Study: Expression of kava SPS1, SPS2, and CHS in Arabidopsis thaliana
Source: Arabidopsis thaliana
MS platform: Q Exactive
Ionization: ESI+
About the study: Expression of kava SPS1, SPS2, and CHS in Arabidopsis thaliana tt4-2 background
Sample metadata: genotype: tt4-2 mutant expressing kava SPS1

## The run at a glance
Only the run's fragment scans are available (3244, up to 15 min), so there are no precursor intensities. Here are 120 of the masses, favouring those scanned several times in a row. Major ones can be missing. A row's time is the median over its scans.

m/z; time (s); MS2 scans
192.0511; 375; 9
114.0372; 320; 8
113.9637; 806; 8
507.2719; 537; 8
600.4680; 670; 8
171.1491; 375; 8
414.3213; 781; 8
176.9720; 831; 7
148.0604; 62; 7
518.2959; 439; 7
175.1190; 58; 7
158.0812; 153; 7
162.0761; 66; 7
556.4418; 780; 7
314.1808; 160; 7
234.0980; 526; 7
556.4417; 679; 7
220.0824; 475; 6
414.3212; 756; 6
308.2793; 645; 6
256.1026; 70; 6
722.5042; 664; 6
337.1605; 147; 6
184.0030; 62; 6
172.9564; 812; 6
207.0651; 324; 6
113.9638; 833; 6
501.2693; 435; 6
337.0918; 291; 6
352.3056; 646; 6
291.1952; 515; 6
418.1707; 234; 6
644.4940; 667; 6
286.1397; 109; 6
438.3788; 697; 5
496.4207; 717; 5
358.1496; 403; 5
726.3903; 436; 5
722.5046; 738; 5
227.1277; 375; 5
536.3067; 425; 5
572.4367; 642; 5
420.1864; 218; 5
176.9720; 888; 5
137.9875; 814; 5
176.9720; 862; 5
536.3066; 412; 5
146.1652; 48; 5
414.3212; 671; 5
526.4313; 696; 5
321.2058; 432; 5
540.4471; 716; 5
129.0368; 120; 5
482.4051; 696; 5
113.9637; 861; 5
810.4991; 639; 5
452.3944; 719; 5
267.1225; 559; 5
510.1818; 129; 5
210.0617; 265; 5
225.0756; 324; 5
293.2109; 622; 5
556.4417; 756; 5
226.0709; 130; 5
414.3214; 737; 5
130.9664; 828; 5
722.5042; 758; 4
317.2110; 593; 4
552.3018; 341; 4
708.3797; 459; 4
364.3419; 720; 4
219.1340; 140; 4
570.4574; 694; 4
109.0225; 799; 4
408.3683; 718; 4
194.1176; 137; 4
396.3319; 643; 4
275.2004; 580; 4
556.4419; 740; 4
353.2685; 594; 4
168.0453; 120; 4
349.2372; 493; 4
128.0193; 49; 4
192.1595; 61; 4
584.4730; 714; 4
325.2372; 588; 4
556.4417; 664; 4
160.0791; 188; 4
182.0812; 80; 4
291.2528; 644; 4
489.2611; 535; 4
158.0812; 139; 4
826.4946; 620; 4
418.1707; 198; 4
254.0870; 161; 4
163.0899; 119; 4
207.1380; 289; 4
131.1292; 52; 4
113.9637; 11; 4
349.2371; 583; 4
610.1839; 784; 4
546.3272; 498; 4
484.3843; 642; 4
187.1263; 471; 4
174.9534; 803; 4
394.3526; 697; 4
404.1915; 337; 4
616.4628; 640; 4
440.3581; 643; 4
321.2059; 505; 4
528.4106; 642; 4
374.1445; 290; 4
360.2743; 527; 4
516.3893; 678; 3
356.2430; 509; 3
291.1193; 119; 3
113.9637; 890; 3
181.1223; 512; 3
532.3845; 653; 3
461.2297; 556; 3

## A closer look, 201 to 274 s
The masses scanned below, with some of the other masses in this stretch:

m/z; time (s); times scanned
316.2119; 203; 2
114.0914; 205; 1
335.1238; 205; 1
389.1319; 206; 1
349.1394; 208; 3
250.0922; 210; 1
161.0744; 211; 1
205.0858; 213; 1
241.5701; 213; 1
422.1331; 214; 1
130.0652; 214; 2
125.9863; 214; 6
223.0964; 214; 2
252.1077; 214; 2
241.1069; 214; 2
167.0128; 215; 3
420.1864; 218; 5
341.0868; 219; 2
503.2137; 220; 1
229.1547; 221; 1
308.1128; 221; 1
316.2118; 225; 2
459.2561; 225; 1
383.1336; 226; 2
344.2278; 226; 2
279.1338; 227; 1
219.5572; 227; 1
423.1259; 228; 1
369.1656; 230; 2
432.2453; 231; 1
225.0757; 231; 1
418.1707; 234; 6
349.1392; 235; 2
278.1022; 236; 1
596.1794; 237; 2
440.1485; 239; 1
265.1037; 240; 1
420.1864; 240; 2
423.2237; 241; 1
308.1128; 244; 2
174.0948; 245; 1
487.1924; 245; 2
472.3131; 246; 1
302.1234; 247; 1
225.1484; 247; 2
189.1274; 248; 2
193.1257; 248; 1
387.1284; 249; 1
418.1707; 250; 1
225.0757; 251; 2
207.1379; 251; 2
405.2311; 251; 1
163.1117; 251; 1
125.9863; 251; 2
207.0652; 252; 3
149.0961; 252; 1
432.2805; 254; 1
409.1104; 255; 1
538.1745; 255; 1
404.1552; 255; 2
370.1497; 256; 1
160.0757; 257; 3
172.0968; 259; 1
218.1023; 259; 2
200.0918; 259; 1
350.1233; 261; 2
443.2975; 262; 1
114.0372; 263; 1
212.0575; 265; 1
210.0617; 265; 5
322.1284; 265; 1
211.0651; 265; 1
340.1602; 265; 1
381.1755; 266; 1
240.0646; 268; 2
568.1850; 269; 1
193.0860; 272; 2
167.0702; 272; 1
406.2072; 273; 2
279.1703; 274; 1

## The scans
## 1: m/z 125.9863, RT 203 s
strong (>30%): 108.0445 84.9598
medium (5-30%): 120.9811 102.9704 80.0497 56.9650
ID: Reads as calcium adduct ion (CaC3H4NO2+). Confidence 0.65.

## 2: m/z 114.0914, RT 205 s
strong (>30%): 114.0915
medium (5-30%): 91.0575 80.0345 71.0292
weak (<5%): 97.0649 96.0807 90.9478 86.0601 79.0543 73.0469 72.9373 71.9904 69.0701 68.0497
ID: Ion C6H12NO+, likely [M+H]+ of C6H11NO; structure open.

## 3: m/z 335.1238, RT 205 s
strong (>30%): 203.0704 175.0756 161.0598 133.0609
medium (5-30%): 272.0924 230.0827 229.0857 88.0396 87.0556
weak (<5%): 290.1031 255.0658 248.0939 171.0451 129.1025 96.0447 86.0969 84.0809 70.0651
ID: Ion C16H19N2O6+, likely [M+H]+ of C16H18N2O6; structure open. Confidence 0.81.
Annotated peaks: 272.0924 C15H14NO4+ | 229.0857 C14H13O3+ | 203.0704 C12H11O3+ | 175.0756 C11H11O2+ | 161.0598 C10H9O2+ | 133.0609 C4H9N2O3+ | 129.1025 C6H13N2O+ | 88.0396 C3H6NO2+ | 87.0556 C3H7N2O+
Chance of each structure for C16H18N2O6 [M+H]+: COc1cc(C=CC=CC(=O)NC(CC(N)=O)C(=O)O)ccc1O (in silico) (0.13) | something else (0.87)

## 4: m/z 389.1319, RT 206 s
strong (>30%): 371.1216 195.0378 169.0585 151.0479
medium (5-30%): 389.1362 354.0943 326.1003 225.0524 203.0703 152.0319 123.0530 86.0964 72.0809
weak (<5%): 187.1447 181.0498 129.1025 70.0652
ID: Precursor loses H2O to 371.1216. Formula candidates: C17H22N2NaO7+ 0.62; C12H26N2O10P+ 0.28. Top candidate: [M+Na]+ of C17H22N2O7. Under C17H22N2NaO7+: fragment formulas: 371.1216 C17H20N2NaO6+, 326.1003 C16H17NNaO5+, 225.0524 C12H10NaO3+, 203.0703 C12H11O3+, 195.0378 C6H8N2NaO4+, 187.1447 C9H19N2O2+, 181.0498 C9H9O4+, 169.0585 C5H10N2NaO3+, 152.0319 C5H7NNaO3+, 151.0479 C5H8N2NaO2+, 129.1025 C6H13N2O+, 123.0530 C4H8N2NaO+, 86.0964 C5H12N+, 72.0809 C4H10N+.

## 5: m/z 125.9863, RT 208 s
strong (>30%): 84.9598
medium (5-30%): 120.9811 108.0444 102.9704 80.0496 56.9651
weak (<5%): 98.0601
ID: Reads as calcium adduct ion (CaC3H4NO2+). Confidence 0.65.

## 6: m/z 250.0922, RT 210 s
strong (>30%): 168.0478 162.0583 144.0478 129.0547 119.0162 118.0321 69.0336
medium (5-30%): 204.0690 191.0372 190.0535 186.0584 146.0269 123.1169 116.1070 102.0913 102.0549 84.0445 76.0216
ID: By mass alone: 129.0547 C6H9O3+, 116.1070 C6H14NO+, 102.0913 C5H12NO+, 102.0549 C4H8NO2+, 84.0445 C4H6NO+, 69.0336 C4H5O+.

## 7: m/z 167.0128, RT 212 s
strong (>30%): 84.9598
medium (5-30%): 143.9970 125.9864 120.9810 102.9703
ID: Likely inorganic or metal-containing ion. Confidence 0.80.

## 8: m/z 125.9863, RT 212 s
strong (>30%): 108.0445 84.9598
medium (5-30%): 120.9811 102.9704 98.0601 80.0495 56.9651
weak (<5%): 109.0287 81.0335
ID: Reads as calcium adduct ion (CaC3H4NO2+). Confidence 0.65.

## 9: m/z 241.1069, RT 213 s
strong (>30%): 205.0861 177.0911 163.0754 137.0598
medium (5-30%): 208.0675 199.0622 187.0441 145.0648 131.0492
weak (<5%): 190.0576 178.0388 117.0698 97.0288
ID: [M+H]+ of C12H16O5; a weak lead is 4-hydroxy-5-(4-hydroxy-3-methoxyphenyl)pentanoic acid, COc1cc(CC(O)CCC(=O)O)ccc1O or something close to it. Confidence 0.50.
Annotated peaks: 205.0861 C12H13O3+ | 177.0911 C11H13O2+ | 163.0754 C10H11O2+ | 145.0648 C10H9O+ | 137.0598 C8H9O2+ | 131.0492 C9H7O+
Chance of each structure for C12H16O5 [M+H]+: 4-hydroxy-5-(4-hydroxy-3-methoxyphenyl)pentanoic acid, COc1cc(CC(O)CCC(=O)O)ccc1O (0.39) | 3-hydroxy-5-(4-hydroxy-3-methoxyphenyl)pentanoic acid, COc1cc(CCC(O)CC(=O)O)ccc1O (0.07) | something else (0.54)

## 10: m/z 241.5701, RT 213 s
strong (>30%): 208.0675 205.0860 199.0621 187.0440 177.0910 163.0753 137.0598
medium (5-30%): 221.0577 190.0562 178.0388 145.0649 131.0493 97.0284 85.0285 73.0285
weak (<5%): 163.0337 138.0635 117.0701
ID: Unknown.

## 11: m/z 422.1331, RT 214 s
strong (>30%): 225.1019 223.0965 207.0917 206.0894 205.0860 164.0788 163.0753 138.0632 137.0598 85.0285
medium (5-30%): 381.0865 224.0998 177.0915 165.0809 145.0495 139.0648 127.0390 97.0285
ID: By mass alone: 145.0495 C6H9O4+, 137.0598 C8H9O2+, 127.0390 C6H7O3+, 97.0285 C5H5O2+, 85.0285 C4H5O2+.

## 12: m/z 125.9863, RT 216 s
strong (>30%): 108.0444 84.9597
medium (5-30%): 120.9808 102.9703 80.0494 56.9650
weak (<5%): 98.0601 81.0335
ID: Reads as calcium adduct ion (CaC3H4NO2+). Confidence 0.65.

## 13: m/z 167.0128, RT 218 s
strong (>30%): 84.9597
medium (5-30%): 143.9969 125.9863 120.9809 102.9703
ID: Likely inorganic or metal-containing ion. Confidence 0.80.

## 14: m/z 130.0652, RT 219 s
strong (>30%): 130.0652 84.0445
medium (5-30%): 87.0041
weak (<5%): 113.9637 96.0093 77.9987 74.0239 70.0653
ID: Tentative composition C9H8N+.

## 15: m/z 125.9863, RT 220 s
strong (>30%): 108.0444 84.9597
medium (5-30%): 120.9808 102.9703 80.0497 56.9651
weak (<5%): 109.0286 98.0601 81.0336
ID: Reads as calcium adduct ion (CaC3H4NO2+). Confidence 0.65.

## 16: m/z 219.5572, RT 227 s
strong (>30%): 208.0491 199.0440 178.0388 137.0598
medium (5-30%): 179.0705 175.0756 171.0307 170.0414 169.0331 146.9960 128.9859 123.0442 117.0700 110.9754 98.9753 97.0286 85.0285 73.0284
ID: No annotation.

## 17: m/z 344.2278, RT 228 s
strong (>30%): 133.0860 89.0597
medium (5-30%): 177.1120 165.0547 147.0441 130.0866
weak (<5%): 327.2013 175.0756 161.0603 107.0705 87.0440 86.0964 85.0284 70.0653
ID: Likely heptaethylene glycol, OCCOCCOCCOCCOCCOCCOCCO (C14H30O8, [M+NH4]+). Confidence 0.79. Likely class: Organooxygen compounds.
Annotated peaks: 177.1120 C8H17O4+ | 165.0547 C9H9O3+ | 147.0441 C9H7O2+ | 133.0860 C6H13O3+ | 89.0597 C4H9O2+
Chance of each structure for C14H30O8 [M+NH4]+: heptaethylene glycol, OCCOCCOCCOCCOCCOCCOCCO (0.79) | something else (0.21)

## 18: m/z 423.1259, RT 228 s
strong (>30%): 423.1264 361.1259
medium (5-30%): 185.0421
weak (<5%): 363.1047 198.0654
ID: Ion C18H24NaO10+, likely [M+Na]+ of C18H24O10; structure open. Confidence 0.90.
Annotated peaks: 423.1264 C18H24NaO10+ precursor | 361.1259 C17H22NaO7+ | 185.0421 C6H10NaO5+

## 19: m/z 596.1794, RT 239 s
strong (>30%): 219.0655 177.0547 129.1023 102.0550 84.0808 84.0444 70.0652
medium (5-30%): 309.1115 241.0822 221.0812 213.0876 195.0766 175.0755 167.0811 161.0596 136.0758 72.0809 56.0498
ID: By mass alone: 136.0758 C8H10NO+, 129.1023 C6H13N2O+, 102.0550 C4H8NO2+, 84.0808 C5H10N+, 84.0444 C4H6NO+, 72.0809 C4H10N+, 70.0652 C4H8N+, 56.0498 C3H6N+. Commonly read as 136.0758 (tyrosine immonium), 84.0808 (lysine or pipecolate immonium), 84.0444 (glutamate or glutamine fragment), though other structures fit.

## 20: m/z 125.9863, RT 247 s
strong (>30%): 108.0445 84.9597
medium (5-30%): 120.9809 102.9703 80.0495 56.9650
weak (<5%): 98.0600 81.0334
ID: Reads as calcium adduct ion (CaC3H4NO2+). Confidence 0.65.

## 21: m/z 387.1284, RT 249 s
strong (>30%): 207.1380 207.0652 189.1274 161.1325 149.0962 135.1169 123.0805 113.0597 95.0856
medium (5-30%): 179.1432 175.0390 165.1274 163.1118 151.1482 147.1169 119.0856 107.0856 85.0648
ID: [M+H]+ of C17H22O10; a weak lead is Sinapoylhexoside, COc1cc(C=CC(=O)OC2OC(CO)C(O)C(O)C2O)cc(OC)c1O or something close to it. Confidence 0.57.
Annotated peaks: 207.1380 C13H19O2+ | 207.0652 C11H11O4+ | 189.1274 C13H17O+ | 179.1432 C12H19O+ | 175.0390 C10H7O3+ | 165.1274 C11H17O+ | 163.1118 C11H15O+ | 161.1325 C12H17+ | 151.1482 C11H19+ | 149.0962 C10H13O+ | 147.1169 C11H15+ | 135.1169 C10H15+ | 123.0805 C8H11O+ | 119.0856 C9H11+ | 113.0597 C6H9O2+ | 107.0856 C8H11+ | 95.0856 C7H11+ | 85.0648 C5H9O+

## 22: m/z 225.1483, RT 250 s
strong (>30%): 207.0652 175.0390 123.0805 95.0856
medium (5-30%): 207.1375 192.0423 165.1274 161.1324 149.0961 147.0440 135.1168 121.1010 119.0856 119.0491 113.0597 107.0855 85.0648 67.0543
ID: Ion C13H21O3+, likely [M+H]+ of C13H20O3; structure open. A better scan would help confirm this. Confidence 0.86.
Annotated peaks: 207.1375 C13H19O2+ | 165.1274 C11H17O+ | 161.1324 C12H17+ | 149.0961 C10H13O+ | 135.1168 C10H15+ | 123.0805 C8H11O+ | 121.1010 C9H13+ | 119.0856 C9H11+ | 119.0491 C8H7O+ | 113.0597 C6H9O2+ | 107.0855 C8H11+ | 95.0856 C7H11+ | 85.0648 C5H9O+ | 67.0543 C5H7+

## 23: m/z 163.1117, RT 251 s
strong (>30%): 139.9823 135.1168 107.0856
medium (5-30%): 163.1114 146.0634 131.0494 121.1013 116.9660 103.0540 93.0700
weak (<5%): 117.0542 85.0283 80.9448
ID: Tentative composition C11H15O+. Possibly formed in the source. Confidence 0.87.
Annotated peaks: 163.1114 C11H15O+ precursor | 135.1168 C10H15+ | 121.1013 C9H13+ | 107.0856 C8H11+ | 103.0540 C8H7+ | 93.0700 C7H9+

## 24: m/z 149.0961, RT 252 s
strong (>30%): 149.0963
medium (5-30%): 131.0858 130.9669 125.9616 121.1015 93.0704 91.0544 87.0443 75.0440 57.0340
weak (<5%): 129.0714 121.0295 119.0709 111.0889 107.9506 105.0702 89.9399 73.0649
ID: The ion is C10H13O+.

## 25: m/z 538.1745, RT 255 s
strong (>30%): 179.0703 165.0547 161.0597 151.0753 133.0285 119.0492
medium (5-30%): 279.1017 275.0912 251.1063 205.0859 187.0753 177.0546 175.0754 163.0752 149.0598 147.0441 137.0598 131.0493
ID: By mass alone: 137.0598 C8H9O2+. Formula candidates: C25H32NO10S+ 0.26; C19H33NNaO15+ 0.23.

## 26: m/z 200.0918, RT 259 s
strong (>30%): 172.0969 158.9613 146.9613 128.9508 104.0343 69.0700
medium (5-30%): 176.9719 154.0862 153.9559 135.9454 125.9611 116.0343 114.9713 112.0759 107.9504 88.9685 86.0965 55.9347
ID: Tentative composition C9H14NO4+. Confidence 0.81.
Annotated peaks: 172.0969 C8H14NO3+ | 154.0862 C8H12NO2+ | 116.0343 C4H6NO3+ | 112.0759 C6H10NO+ | 104.0343 C3H6NO3+ | 86.0965 C5H12N+ | 69.0700 C5H9+

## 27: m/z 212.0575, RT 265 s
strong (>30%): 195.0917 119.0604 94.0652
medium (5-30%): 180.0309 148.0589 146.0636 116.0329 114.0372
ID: Precursor loses CH4O to 180.0309. By mass alone: 119.0604 C7H7N2+, 94.0652 C6H8N+.

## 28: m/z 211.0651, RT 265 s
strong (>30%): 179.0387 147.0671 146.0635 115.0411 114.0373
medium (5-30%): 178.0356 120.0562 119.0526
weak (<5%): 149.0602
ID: The ion is C7H16NO2S2+. The selected precursor is its M+1 isotope peak.

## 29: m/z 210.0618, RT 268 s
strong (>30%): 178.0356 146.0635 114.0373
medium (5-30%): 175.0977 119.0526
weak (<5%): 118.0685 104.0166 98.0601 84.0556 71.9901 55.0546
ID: Ion C7H16NO2S2+, likely [M+H]+ of C7H15NO2S2; structure open. Confidence 0.89.
Annotated peaks: 178.0356 C6H12NOS2+ | 146.0635 C6H12NOS+ | 119.0526 C5H11OS+ | 114.0373 C5H8NS+

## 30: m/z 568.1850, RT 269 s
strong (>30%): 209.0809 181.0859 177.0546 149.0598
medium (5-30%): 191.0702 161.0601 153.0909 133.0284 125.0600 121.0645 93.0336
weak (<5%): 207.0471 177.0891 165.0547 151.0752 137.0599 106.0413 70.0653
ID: Formula candidates: C20H35NNaO16+ 0.65; C26H34NO11S+ 0.20. Top candidate: [M+Na]+ of C20H35NO16. Under C20H35NNaO16+: peaks explained: 209.0809 C11H13O4+, 191.0702 C11H11O3+, 181.0859 C10H13O3+, 177.0891 C9H14NaO2+, 177.0546 C10H9O3+, 161.0601 C10H9O2+, 153.0909 C9H13O2+, 149.0598 C9H9O2+, 133.0284 C8H5O2+, 125.0600 C7H9O2+, 121.0645 C8H9O+, 93.0336 C6H5O+.

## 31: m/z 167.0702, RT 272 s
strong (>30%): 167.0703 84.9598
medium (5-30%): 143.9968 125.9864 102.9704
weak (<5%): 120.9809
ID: The ion is C9H11O3+. Possibly formed in the source. Much of the strong signal is not assigned to this ion.

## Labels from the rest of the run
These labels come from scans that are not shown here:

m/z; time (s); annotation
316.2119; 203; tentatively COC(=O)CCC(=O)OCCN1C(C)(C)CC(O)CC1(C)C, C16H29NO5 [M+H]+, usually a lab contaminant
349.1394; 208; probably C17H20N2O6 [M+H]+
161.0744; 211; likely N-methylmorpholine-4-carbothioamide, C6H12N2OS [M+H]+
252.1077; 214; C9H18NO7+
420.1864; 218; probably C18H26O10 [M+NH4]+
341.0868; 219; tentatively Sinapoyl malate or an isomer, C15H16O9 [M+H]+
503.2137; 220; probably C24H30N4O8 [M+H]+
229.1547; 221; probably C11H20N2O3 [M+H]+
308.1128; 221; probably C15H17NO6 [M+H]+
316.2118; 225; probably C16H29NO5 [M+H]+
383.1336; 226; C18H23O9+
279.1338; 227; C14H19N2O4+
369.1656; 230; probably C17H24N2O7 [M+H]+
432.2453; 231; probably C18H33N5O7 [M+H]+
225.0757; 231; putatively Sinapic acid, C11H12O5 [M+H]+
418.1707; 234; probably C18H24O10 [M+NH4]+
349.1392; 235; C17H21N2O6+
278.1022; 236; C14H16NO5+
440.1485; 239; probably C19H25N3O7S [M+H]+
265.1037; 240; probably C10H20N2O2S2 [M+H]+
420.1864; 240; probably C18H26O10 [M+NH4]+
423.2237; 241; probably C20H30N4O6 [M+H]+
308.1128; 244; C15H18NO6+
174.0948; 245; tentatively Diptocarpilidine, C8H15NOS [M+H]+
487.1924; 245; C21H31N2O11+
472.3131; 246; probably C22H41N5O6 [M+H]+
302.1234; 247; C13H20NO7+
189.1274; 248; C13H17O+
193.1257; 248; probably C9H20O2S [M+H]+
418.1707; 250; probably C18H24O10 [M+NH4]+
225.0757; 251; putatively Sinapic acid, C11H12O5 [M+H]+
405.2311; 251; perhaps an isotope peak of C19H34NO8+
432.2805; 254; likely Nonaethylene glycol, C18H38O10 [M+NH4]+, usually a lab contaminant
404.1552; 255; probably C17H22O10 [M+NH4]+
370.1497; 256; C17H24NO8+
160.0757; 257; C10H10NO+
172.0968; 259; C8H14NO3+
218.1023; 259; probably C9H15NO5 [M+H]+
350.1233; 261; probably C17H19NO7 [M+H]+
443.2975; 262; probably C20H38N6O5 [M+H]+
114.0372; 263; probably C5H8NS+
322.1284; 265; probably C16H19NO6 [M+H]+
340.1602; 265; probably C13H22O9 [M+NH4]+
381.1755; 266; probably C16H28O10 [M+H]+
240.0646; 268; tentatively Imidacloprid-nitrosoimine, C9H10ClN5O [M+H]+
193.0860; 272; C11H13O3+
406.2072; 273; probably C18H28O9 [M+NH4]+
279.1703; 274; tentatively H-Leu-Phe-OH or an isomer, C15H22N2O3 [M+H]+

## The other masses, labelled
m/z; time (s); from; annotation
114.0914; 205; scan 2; probably C6H11NO [M+H]+
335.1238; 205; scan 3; probably C16H18N2O6 [M+H]+
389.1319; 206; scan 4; no label
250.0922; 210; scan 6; no label
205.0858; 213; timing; probably [M+H-2H2O]+ of the molecule that gives 241.1069 (C12H16O5)
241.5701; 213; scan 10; no label
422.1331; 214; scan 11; no label
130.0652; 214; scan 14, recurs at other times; tentatively C9H8N+ (perhaps background, or a peak's tail)
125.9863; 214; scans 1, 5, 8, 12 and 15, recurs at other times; probably a calcium adduct ion (perhaps background, or a peak's tail)
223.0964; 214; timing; probably [M+H-H2O]+ of the molecule that gives 241.1069 (C12H16O5)
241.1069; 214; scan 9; tentatively 4-hydroxy-5-(4-hydroxy-3-methoxyphenyl)pentanoic acid or an isomer, C12H16O5 [M+H]+
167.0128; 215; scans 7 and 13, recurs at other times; probably an inorganic or metal-containing ion (perhaps background, or a peak's tail)
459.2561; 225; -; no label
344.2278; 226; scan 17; likely heptaethylene glycol, C14H30O8 [M+NH4]+, usually a lab contaminant
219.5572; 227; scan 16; no label
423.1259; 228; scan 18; probably C18H24O10 [M+Na]+
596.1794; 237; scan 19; no label
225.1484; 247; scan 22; probably C13H20O3 [M+H]+
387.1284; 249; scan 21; tentatively Sinapoylhexoside or an isomer, C17H22O10 [M+H]+
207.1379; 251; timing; probably [M+H-H2O]+ of the molecule that gives 225.1484 (C13H20O3)
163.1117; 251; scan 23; tentatively C11H15O+
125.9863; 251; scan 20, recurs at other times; probably a calcium adduct ion (perhaps background, or a peak's tail)
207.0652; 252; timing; probably [M+H-H2O]+ of the molecule that gives 225.0757 (putatively Sinapic acid)
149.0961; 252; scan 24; probably C10H13O+
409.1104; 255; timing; probably [M+Na]+ of the molecule that gives 404.1552 (C17H22O10)
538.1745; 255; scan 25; no label
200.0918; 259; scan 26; tentatively C9H14NO4+
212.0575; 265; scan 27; no label
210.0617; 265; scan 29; probably C7H15NO2S2 [M+H]+
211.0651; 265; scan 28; perhaps an isotope peak of C7H16NO2S2+
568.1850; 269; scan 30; no label
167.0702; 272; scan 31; probably C9H11O3+ (the spectrum may be mixed)

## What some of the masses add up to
- At 214 s, 3 masses probably come from one molecule, tentatively 4-hydroxy-5-(4-hydroxy-3-methoxyphenyl)pentanoic acid or an isomer (C12H16O5): 241.1069 [M+H]+, 223.0964 [M+H-H2O]+ and 205.0858 [M+H-2H2O]+.
- At 247 s, 2 masses probably come from one molecule, C13H20O3: 225.1484 [M+H]+ and 207.1379 [M+H-H2O]+.
- At 251 s, 2 masses probably come from one molecule, putatively Sinapic acid (C11H12O5): 225.0757 [M+H]+ and 207.0652 [M+H-H2O]+.
- At 255 s, 2 masses probably come from one molecule, C17H22O10: 404.1552 [M+NH4]+ and 409.1104 [M+Na]+.